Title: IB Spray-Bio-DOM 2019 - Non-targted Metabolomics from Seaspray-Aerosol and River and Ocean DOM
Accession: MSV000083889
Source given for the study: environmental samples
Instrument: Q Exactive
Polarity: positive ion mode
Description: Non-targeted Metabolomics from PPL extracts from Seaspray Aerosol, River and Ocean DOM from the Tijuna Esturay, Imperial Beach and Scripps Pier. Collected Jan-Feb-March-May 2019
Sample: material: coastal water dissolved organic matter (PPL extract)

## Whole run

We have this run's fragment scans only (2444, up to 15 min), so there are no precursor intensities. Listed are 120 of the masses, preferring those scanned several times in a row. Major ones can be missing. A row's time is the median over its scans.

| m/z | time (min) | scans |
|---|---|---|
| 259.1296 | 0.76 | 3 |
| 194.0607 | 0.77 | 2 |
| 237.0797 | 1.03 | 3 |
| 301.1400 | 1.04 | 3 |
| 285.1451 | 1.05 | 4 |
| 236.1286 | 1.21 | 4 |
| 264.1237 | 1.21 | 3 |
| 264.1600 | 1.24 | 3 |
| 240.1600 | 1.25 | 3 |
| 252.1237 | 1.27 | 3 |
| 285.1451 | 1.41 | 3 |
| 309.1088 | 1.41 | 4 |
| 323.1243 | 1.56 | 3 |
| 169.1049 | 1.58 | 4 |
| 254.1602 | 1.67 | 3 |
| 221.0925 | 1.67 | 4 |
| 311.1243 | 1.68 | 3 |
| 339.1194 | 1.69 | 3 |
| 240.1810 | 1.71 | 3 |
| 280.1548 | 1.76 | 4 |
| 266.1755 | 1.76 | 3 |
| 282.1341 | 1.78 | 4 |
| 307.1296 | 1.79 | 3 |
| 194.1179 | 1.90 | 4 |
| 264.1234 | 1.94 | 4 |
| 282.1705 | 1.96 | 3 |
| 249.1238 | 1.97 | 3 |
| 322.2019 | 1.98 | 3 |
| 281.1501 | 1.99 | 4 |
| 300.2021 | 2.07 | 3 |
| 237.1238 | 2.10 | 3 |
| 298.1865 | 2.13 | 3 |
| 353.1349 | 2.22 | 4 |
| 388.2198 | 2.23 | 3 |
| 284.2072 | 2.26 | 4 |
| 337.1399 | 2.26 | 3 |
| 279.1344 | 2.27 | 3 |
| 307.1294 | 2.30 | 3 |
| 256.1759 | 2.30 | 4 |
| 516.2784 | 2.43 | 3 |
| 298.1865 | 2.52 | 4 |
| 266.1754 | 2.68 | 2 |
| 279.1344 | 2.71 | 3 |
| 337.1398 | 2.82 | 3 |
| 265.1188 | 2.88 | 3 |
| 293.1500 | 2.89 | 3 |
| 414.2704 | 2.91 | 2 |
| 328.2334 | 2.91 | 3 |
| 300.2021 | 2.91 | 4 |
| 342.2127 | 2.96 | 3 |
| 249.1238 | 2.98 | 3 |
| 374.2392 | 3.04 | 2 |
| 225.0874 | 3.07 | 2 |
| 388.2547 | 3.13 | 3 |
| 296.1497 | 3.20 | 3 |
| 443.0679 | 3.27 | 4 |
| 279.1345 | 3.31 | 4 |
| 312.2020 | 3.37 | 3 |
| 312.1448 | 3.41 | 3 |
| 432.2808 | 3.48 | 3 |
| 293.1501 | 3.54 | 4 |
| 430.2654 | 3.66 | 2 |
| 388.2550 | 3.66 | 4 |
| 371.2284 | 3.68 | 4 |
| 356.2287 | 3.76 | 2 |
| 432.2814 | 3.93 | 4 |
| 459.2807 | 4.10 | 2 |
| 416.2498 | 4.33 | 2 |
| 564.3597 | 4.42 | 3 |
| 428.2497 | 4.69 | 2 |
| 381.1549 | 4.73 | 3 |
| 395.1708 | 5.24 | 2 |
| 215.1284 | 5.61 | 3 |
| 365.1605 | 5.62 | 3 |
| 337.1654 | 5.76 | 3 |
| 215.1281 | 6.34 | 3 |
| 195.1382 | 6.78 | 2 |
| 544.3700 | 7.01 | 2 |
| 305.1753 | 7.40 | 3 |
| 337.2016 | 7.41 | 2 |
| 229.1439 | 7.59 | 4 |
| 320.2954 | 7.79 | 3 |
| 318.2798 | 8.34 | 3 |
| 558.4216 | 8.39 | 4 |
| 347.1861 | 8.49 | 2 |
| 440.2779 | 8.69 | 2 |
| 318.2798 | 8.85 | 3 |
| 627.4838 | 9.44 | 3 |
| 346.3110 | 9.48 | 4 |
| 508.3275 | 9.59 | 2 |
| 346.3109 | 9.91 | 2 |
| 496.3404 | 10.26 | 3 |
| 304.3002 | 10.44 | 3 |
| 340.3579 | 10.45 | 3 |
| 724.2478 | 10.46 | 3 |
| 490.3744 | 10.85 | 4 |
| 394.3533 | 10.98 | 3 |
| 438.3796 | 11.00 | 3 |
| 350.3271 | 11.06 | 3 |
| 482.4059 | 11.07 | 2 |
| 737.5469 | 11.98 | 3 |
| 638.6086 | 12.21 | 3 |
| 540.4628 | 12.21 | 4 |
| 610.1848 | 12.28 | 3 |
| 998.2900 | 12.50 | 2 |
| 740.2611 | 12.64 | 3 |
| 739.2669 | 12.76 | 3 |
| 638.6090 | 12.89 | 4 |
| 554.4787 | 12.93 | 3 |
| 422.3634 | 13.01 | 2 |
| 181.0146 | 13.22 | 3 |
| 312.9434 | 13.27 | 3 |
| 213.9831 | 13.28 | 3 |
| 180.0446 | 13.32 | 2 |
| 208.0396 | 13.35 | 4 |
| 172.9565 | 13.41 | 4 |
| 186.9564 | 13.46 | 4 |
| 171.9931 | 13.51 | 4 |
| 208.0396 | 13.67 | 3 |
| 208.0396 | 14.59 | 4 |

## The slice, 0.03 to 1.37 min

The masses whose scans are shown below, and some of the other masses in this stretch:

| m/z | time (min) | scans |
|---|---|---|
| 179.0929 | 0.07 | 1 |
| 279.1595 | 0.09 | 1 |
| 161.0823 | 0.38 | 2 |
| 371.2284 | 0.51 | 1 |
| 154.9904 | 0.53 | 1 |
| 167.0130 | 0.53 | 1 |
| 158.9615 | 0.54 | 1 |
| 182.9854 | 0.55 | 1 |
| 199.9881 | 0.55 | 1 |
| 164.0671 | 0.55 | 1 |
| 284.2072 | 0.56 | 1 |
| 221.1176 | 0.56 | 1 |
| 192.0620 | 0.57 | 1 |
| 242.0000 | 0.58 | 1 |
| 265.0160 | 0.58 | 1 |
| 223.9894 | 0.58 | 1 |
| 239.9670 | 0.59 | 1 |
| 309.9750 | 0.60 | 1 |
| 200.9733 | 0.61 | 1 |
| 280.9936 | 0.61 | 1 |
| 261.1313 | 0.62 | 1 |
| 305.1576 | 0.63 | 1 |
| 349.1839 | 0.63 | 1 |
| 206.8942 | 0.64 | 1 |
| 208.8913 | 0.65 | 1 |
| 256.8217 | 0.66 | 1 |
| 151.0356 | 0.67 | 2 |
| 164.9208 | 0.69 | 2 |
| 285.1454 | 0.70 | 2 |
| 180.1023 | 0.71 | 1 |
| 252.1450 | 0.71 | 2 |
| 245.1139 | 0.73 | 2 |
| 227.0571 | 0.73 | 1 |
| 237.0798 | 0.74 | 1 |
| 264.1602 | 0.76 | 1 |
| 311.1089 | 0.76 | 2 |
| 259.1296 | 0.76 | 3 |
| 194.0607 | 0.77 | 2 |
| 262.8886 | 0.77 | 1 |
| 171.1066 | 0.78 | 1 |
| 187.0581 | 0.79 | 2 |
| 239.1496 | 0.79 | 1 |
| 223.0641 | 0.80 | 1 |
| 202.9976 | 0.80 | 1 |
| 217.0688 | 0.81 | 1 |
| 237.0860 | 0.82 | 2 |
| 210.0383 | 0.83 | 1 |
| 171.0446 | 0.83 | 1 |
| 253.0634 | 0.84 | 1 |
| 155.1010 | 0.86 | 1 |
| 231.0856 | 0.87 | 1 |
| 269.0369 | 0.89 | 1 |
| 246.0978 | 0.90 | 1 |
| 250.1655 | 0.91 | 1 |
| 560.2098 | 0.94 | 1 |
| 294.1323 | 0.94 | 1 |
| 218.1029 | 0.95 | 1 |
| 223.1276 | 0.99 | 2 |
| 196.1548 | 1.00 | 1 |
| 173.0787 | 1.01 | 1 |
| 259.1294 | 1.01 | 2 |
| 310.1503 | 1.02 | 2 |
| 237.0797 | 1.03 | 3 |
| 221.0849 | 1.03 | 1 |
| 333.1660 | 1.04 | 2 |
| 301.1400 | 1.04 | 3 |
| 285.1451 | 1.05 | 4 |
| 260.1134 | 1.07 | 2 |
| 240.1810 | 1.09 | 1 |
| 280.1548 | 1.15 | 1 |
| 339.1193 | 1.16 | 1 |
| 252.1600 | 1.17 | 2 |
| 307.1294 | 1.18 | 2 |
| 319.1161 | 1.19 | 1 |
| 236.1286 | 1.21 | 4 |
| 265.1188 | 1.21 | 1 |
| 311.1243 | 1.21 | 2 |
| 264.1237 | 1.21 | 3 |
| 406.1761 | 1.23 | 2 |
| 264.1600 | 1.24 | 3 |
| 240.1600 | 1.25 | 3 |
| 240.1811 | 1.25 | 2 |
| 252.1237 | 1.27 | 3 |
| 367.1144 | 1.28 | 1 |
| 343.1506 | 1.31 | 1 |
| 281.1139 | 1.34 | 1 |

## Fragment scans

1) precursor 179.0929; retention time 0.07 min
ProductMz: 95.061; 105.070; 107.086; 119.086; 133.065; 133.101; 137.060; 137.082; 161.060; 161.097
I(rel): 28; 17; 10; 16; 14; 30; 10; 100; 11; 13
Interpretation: Best ion formula, uncertain: C8H11N4O+.
Candidates for C8H10N4O [M+H]+, with the chance of each: 1-(2-amino-5,7-dihydropyrrolo[3,4-d]pyrimidin-6-yl)ethanone, CC(=O)N1Cc2cnc(N)nc2C1: 0.10; none of these: 0.90
Peaks: 137.082 = C6H9N4+ (C2H2O lost); 95.061 = C5H7N2+ (C3H4N2O lost)

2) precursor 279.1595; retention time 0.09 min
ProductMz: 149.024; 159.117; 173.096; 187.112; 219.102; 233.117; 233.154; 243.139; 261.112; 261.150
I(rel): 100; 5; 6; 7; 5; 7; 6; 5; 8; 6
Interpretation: C16H23O4+; most likely C16H22O4 as [M+H]+. No structure assigned.
Peaks: 261.150 = C16H21O3+ (H2O lost); 243.139 = C16H19O2+ (2 H2O lost); 233.154 = C15H21O2+ (CH2O2 lost); 233.117 = C14H17O3+ (C2H6O lost); 219.102 = C13H15O3+ (C3H8O lost); 187.112 = C13H15O+ (C3H8O3 lost); 173.096 = C12H13O+; 159.117 = C12H15+; 149.024 = C8H5O3+

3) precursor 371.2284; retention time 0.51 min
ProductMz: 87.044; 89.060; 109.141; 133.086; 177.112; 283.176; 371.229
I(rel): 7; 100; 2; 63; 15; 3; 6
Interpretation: [M+H]+ of C16H34O9; best candidate, uncertain: Octaethylene glycol, OCCOCCOCCOCCOCCOCCOCCOCCO. Class: Organooxygen compounds.
Candidates for C16H34O9 [M+H]+, with the chance of each: Octaethylene glycol, OCCOCCOCCOCCOCCOCCOCCOCCO: 0.69; none of these: 0.31
Peaks: 371.229 = C16H35O9+ (precursor); 177.112 = C8H17O4+; 133.086 = C6H13O3+; 89.060 = C4H9O2+; 87.044 = C4H7O2+

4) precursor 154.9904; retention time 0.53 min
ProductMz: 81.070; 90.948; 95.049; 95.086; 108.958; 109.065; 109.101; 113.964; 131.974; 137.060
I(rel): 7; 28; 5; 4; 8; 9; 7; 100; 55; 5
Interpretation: Reads as iron adduct ion (FeC4H7N2O+).

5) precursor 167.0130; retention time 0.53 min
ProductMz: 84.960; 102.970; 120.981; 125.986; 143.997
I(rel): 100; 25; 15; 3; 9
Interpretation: Reads as inorganic or metal-containing ion.

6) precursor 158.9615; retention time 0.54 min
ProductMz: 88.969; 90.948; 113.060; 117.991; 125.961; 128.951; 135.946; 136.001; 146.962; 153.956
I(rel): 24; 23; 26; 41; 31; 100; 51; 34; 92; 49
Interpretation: Reads as salt cluster ion.

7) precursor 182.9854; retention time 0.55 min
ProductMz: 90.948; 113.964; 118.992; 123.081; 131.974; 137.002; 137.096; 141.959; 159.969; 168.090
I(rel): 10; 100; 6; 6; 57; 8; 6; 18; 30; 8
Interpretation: Reads as iron adduct ion (FeC5H7N2O2+). This scan alone may not settle the call.

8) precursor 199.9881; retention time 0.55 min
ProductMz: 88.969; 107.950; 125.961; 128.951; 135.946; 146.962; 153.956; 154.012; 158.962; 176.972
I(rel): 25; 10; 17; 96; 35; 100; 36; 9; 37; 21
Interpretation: Reads as inorganic or metal-containing ion.

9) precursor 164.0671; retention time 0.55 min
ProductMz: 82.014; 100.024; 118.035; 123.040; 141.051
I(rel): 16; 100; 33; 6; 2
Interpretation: Reads as magnesium adduct ion (MgC6H10N3O+).

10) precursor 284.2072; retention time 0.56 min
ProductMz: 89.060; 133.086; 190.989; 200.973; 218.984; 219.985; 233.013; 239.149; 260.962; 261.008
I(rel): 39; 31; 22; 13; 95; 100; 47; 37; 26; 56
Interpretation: Composition C12H30NO6+; not identified further. This scan alone may not settle the call. Much of the strong signal is not assigned to this ion.

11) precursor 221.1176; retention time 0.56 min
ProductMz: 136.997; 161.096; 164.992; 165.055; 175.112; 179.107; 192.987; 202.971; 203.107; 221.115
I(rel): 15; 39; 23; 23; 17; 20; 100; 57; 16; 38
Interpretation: Best ion formula, uncertain: C13H17O3+.

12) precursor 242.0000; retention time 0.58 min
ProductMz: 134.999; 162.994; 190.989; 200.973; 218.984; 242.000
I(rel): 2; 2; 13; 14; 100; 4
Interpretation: Reads as inorganic or metal-containing ion.

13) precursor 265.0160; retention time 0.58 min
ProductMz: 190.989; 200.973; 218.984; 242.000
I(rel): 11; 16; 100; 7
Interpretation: Reads as metal adduct ion.

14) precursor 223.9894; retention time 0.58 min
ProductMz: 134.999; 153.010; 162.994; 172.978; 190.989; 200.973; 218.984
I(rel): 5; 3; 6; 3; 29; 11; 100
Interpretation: Reads as metal adduct ion.

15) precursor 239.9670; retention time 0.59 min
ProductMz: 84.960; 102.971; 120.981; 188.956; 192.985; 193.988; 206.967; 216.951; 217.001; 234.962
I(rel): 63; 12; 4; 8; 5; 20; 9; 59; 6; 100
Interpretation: Reads as inorganic or metal-containing ion.

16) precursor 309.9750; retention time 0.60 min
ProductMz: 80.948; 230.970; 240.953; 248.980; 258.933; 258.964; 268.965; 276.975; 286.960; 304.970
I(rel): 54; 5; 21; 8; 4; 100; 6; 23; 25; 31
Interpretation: Reads as inorganic or metal-containing ion.

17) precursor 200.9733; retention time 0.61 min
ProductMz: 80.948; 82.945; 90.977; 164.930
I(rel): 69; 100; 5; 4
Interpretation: Reads as inorganic or metal-containing ion.

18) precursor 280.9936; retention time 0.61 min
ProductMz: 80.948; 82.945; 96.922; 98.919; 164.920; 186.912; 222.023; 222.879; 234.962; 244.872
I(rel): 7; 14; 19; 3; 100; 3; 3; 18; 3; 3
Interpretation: Reads as inorganic or metal-containing ion.

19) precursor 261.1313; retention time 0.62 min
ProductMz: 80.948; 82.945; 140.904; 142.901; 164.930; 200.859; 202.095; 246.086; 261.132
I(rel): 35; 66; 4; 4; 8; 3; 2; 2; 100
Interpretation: Reads as inorganic or metal-containing ion.

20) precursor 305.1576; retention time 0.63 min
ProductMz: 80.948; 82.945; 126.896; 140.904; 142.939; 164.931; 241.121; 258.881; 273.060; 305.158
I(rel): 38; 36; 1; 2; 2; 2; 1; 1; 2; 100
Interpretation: Composition C12H26NaO7+; not identified further. This ion alone may not settle the call.

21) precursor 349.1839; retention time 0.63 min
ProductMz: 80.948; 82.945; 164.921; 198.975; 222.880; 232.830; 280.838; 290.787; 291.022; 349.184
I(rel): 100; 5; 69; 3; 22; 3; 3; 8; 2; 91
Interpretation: Composition C14H30NaO8+; not identified further. This ion alone may not settle the call. Much of the strong signal is not assigned to this ion.

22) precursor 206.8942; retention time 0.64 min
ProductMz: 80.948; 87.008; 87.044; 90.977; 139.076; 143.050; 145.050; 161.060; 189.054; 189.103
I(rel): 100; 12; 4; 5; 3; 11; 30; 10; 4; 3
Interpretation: Reads as salt cluster ion (CHO2Cl2Na4+).

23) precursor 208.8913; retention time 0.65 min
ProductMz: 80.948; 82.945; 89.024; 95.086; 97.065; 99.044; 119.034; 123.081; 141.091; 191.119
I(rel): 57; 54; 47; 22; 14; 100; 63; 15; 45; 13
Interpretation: Reads as inorganic or metal-containing ion. This scan alone may not settle the call.

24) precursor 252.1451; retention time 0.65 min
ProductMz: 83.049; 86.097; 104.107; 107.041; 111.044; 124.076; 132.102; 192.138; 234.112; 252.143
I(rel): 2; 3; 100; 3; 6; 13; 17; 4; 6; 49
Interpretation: C10H22NO6+; most likely C10H22NO6 as [M]+. No structure assigned.
Candidates for C10H22NO6 [M]+, with the chance of each: C[N+](C)(C)CCOC(=O)C(O)C(O)C(O)CO (in silico): 0.20; none of these: 0.80
Peaks: 252.143 = C10H22NO6+ (precursor); 132.102 = C6H14NO2+; 124.076 = C7H10NO+; 111.044 = C6H7O2+; 104.107 = C5H14NO+

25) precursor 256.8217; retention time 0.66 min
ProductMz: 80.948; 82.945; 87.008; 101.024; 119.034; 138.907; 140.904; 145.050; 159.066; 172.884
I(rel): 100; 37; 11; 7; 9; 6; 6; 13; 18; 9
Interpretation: Reads as inorganic or metal-containing ion. This scan alone may not settle the call.

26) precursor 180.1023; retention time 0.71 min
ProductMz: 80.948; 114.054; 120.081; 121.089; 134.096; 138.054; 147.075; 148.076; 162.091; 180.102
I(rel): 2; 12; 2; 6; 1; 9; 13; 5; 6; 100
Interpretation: C10H14NO2+; most likely C10H13NO2 as [M+H]+. No structure assigned.
Peaks: 180.102 = C10H14NO2+ (precursor); 162.091 = C10H12NO+ (H2O lost); 134.096 = C9H12N+ (CH2O2 lost); 121.089 = C8H11N+•; 120.081 = C8H10N+ (C2H4O2 lost); 114.054 = C5H8NO2+ (C5H6 lost)

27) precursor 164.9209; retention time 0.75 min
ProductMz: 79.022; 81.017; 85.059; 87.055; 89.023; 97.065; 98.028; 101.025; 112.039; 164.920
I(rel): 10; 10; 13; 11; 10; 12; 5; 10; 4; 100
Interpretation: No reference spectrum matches. No confident formula.

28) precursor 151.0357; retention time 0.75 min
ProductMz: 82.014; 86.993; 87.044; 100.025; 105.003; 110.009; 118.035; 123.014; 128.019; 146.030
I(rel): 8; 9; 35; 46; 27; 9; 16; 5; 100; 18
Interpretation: Reads as magnesium adduct ion (MgC5H7N2O2+). This scan alone may not settle the call.

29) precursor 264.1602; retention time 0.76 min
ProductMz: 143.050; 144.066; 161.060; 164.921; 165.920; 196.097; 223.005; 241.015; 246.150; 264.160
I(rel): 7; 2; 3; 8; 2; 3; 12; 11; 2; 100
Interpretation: Best ion formula, uncertain: C15H22NO3+. This scan alone may not settle the call.

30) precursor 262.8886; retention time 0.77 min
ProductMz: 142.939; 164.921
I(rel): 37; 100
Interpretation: Reads as inorganic or metal-containing ion.

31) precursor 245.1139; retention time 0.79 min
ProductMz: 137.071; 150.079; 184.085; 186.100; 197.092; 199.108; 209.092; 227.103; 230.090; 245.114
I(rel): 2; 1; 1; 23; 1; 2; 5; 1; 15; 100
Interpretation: Likely Palythine, COC1=C(NCC(=O)O)CC(O)(CO)CC1=N (C10H16N2O5, [M+H]+). Class: Carboxylic acids and derivatives.
Candidates for C10H16N2O5 [M+H]+, with the chance of each: Palythine, COC1=C(NCC(=O)O)CC(O)(CO)CC1=N: 0.79; none of these: 0.21
Peaks: 245.114 = C10H17N2O5+ (precursor); 230.090 = C9H14N2O5+•; 227.103 = C10H15N2O4+ (H2O lost); 209.092 = C10H13N2O3+ (2 H2O lost); 199.108 = C9H15N2O3+ (CH2O2 lost); 197.092 = C9H13N2O3+ (CH4O2 lost); 137.071 = C7H9N2O+

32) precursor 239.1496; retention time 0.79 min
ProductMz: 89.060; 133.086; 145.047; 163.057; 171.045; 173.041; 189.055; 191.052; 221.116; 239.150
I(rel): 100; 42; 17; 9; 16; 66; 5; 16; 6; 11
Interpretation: C10H23O6+; most likely C10H22O6 as [M+H]+. No structure assigned.
Candidates for C10H22O6 [M+H]+, with the chance of each: pentaethylene glycol, OCCOCCOCCOCCOCCO: 0.31; none of these: 0.69
Peaks: 239.150 = C10H23O6+ (precursor); 133.086 = C6H13O3+; 89.060 = C4H9O2+

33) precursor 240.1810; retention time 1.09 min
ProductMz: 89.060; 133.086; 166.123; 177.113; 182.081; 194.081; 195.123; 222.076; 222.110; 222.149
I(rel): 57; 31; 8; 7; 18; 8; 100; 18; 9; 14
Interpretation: C10H26NO5+; most likely C10H22O5 as [M+NH4]+. No structure assigned.
Peaks: 195.123 = C8H19O5+ (C2H7N lost); 177.113 = C8H17O4+; 89.060 = C4H9O2+

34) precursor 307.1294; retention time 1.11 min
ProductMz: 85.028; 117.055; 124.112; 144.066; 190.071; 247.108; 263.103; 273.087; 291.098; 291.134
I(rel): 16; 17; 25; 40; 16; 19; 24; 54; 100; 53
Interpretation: Best ion formula, uncertain: C15H19N2O5+. This scan alone may not settle the call.
Peaks: 291.098 = C14H15N2O5+ (CH4 lost); 273.087 = C14H13N2O4+; 263.103 = C13H15N2O4+ (C2H4O lost); 247.108 = C13H15N2O3+ (C2H4O2 lost); 190.071 = C7H12NO5+; 144.066 = C6H10NO3+; 124.112 = C8H14N+; 117.055 = C5H9O3+; 85.028 = C4H5O2+

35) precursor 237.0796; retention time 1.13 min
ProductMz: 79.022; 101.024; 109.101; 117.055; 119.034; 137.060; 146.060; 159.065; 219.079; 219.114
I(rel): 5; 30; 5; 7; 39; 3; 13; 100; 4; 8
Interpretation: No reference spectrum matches. Candidate ion formulas, none certain: C9H17O5S+, score 0.51. The first would be C9H16O5S as [M+H]+. Under C9H17O5S+: peaks explained: 159.065 C7H11O4+, 119.034 C4H7O4+, 117.055 C5H9O3+, 109.101 C8H13+, 101.024 C4H5O3+, 79.022 C2H7OS+.

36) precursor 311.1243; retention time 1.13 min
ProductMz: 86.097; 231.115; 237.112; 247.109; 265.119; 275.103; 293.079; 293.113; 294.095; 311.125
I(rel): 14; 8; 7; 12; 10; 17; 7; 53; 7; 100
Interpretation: C14H19N2O6+; most likely C14H18N2O6 as [M+H]+. No structure assigned. Class: Carboxylic acids and derivatives.
Peaks: 311.125 = C14H19N2O6+ (precursor); 293.113 = C14H17N2O5+ (H2O lost); 275.103 = C14H15N2O4+ (2 H2O lost); 265.119 = C13H17N2O4+ (CH2O2 lost); 247.109 = C13H15N2O3+ (CH2O2 + H2O lost); 237.112 = C13H17O4+ (CH2N2O2 lost); 86.097 = C5H12N+

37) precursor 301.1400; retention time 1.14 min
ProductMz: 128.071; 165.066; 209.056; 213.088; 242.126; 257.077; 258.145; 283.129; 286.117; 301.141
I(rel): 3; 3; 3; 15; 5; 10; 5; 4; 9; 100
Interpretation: C13H21N2O6+; most likely C13H20N2O6 as [M+H]+. No structure assigned. This scan alone may not settle the call.
Peaks: 301.141 = C13H21N2O6+ (precursor); 286.117 = C12H18N2O6+•; 283.129 = C13H19N2O5+ (H2O lost); 257.077 = C10H13N2O6+ (C3H8 lost); 242.126 = C11H18N2O4+•; 213.088 = C9H13N2O4+ (C4H8O2 lost); 165.066 = C8H9N2O2+; 128.071 = C6H10NO2+

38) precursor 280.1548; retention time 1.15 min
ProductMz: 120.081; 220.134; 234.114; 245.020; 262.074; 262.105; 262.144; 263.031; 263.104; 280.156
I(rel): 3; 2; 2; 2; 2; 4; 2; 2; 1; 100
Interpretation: Best ion formula, uncertain: C15H22NO4+.
Peaks: 280.156 = C15H22NO4+ (precursor); 262.144 = C15H20NO3+ (H2O lost); 234.114 = C13H16NO3+ (C2H6O lost); 220.134 = C13H18NO2+ (C2H4O2 lost); 120.081 = C8H10N+

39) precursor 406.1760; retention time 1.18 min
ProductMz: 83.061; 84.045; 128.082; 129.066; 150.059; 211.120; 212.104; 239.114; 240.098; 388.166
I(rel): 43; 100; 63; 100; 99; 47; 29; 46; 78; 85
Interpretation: Tentatively Gln-Gln-Met, CSCCC(NC(=O)C(CCC(N)=O)NC(=O)C(N)CCC(N)=O)C(=O)O or a related isomer (C15H27N5O6S, [M+H]+). Class: Polypeptides.
Peaks: 388.166 = C15H26N5O5S+ (H2O lost); 240.098 = C10H14N3O4+; 239.114 = C10H15N4O3+; 212.104 = C9H14N3O3+; 211.120 = C9H15N4O2+; 150.059 = C5H12NO2S+; 129.066 = C5H9N2O2+; 128.082 = C5H10N3O+; 84.045 = C4H6NO+; 83.061 = C4H7N2+

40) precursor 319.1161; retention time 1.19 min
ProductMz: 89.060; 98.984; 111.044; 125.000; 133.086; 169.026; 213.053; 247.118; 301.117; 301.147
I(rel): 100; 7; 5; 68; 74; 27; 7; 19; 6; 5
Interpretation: C10H24O9P+; most likely C10H23O9P as [M+H]+. No structure assigned. Class: Organic phosphoric acids and derivatives. This scan alone may not settle the call.
Candidates for C10H23O9P [M+H]+, with the chance of each: O=P(O)(O)OCCOCCOCCOCCOCCO (in silico): 0.17; none of these: 0.83
Peaks: 213.053 = C6H14O6P+; 169.026 = C4H10O5P+; 133.086 = C6H13O3+; 125.000 = C2H6O4P+; 111.044 = C6H7O2+; 98.984 = H4O4P+; 89.060 = C4H9O2+

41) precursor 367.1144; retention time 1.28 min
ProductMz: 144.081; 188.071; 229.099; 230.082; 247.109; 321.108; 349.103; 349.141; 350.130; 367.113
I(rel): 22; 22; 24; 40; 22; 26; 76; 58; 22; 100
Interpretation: Best ion formula, uncertain: C16H19N2O8+.
Peaks: 367.113 = C16H19N2O8+ (precursor); 349.103 = C16H17N2O7+ (H2O lost); 321.108 = C15H17N2O6+ (CH2O2 lost); 230.082 = C13H12NO3+; 188.071 = C11H10NO2+; 144.081 = C10H10N+

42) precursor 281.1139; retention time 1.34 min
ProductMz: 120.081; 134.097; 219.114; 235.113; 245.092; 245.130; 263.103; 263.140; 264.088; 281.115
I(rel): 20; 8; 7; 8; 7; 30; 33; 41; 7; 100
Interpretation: Composition C13H17N2O5+; not identified further. This scan alone may not settle the call.
Peaks: 281.115 = C13H17N2O5+ (precursor); 264.088 = C13H14NO5+ (NH3 lost); 263.103 = C13H15N2O4+ (H2O lost); 245.092 = C13H13N2O3+ (2 H2O lost); 219.114 = C12H15N2O2+ (CH2O3 lost); 134.097 = C9H12N+; 120.081 = C8H10N+

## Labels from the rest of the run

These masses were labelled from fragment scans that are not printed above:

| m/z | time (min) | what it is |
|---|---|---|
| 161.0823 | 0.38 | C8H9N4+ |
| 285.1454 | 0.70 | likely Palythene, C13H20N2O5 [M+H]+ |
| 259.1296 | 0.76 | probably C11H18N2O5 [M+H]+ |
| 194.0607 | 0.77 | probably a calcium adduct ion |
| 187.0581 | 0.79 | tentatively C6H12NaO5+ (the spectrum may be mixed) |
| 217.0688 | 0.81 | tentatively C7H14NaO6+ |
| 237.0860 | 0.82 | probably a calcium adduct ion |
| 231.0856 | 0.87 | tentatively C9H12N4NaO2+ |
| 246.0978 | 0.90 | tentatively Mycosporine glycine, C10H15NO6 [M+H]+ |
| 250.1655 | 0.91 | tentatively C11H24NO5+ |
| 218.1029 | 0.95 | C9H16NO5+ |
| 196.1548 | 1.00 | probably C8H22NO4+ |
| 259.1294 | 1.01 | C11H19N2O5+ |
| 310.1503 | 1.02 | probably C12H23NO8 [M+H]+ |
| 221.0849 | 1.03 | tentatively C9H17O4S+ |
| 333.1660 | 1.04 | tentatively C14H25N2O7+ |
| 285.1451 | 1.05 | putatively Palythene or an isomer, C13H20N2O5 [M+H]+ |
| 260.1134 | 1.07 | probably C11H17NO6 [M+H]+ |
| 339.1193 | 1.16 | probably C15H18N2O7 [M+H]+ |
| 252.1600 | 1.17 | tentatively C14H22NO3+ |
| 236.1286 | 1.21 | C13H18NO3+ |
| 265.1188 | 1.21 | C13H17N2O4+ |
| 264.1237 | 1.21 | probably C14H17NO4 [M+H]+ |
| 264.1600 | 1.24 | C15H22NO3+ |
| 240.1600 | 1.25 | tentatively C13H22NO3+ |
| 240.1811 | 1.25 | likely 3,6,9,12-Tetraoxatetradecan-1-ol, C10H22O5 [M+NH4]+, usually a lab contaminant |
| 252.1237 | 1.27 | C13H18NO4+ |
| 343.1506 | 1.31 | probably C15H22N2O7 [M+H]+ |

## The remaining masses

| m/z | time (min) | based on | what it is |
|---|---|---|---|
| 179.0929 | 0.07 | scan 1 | tentatively C8H11N4O+ |
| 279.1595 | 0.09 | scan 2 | probably C16H22O4 [M+H]+ |
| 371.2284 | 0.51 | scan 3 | tentatively Octaethylene glycol, C16H34O9 [M+H]+, usually a lab contaminant |
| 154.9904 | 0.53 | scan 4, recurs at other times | probably an iron adduct ion (perhaps background, or a peak's tail) |
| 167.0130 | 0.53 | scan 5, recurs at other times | probably an inorganic or metal-containing ion (perhaps background, or a peak's tail) |
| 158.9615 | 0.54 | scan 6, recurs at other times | probably a salt cluster ion (perhaps background, or a peak's tail) |
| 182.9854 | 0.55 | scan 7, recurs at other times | probably an iron adduct ion (perhaps background, or a peak's tail) |
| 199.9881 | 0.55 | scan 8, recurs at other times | probably an inorganic or metal-containing ion (perhaps background, or a peak's tail) |
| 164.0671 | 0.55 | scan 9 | probably a magnesium adduct ion |
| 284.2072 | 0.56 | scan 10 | probably C12H30NO6+ (the spectrum may be mixed) |
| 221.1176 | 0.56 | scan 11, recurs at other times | tentatively C13H17O3+ (perhaps background, or a peak's tail) |
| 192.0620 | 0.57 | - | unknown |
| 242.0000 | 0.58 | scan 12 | probably an inorganic or metal-containing ion |
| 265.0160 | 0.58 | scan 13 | probably a metal adduct ion |
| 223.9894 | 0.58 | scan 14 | probably a metal adduct ion |
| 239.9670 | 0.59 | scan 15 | probably an inorganic or metal-containing ion |
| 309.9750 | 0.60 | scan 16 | probably an inorganic or metal-containing ion |
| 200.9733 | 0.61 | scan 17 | probably an inorganic or metal-containing ion |
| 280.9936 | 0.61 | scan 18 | probably an inorganic or metal-containing ion |
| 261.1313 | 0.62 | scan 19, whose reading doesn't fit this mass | unknown |
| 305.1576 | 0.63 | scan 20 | probably C12H26NaO7+ |
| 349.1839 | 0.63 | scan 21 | probably C14H30NaO8+ (the spectrum may be mixed) |
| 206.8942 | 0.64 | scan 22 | probably a salt cluster ion |
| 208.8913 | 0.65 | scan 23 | probably an inorganic or metal-containing ion |
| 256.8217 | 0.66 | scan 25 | probably an inorganic or metal-containing ion |
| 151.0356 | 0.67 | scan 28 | probably a magnesium adduct ion |
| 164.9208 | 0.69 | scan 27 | unknown |
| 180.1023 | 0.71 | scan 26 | probably C10H13NO2 [M+H]+ |
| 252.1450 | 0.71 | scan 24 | probably C10H22NO6 [M]+ |
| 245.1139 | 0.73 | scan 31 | likely Palythine, C10H16N2O5 [M+H]+ |
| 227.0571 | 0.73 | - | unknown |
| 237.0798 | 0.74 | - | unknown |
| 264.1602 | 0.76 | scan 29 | tentatively C15H22NO3+ |
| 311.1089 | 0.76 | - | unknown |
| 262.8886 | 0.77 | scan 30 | probably an inorganic or metal-containing ion |
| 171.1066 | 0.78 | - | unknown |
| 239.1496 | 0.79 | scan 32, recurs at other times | probably C10H22O6 [M+H]+ (perhaps background, or a peak's tail) |
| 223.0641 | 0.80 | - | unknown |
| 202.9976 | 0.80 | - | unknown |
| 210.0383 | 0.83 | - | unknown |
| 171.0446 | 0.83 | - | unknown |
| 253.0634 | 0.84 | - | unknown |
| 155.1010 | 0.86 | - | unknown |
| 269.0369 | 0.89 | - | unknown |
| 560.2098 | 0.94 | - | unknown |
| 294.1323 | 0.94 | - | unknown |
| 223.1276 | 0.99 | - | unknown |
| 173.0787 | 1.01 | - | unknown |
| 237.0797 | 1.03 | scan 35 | unknown |
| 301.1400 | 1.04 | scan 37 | probably C13H20N2O6 [M+H]+ |
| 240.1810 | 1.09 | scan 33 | probably C10H22O5 [M+NH4]+ |
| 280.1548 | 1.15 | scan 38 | tentatively C15H22NO4+ |
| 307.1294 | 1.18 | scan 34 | tentatively C15H19N2O5+ |
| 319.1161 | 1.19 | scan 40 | probably C10H23O9P [M+H]+ |
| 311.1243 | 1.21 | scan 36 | probably C14H18N2O6 [M+H]+ |
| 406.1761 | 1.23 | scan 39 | tentatively Gln-Gln-Met or an isomer, C15H27N5O6S [M+H]+ |
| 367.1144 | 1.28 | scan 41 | tentatively C16H19N2O8+ |
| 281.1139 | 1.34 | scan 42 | probably C13H17N2O5+ |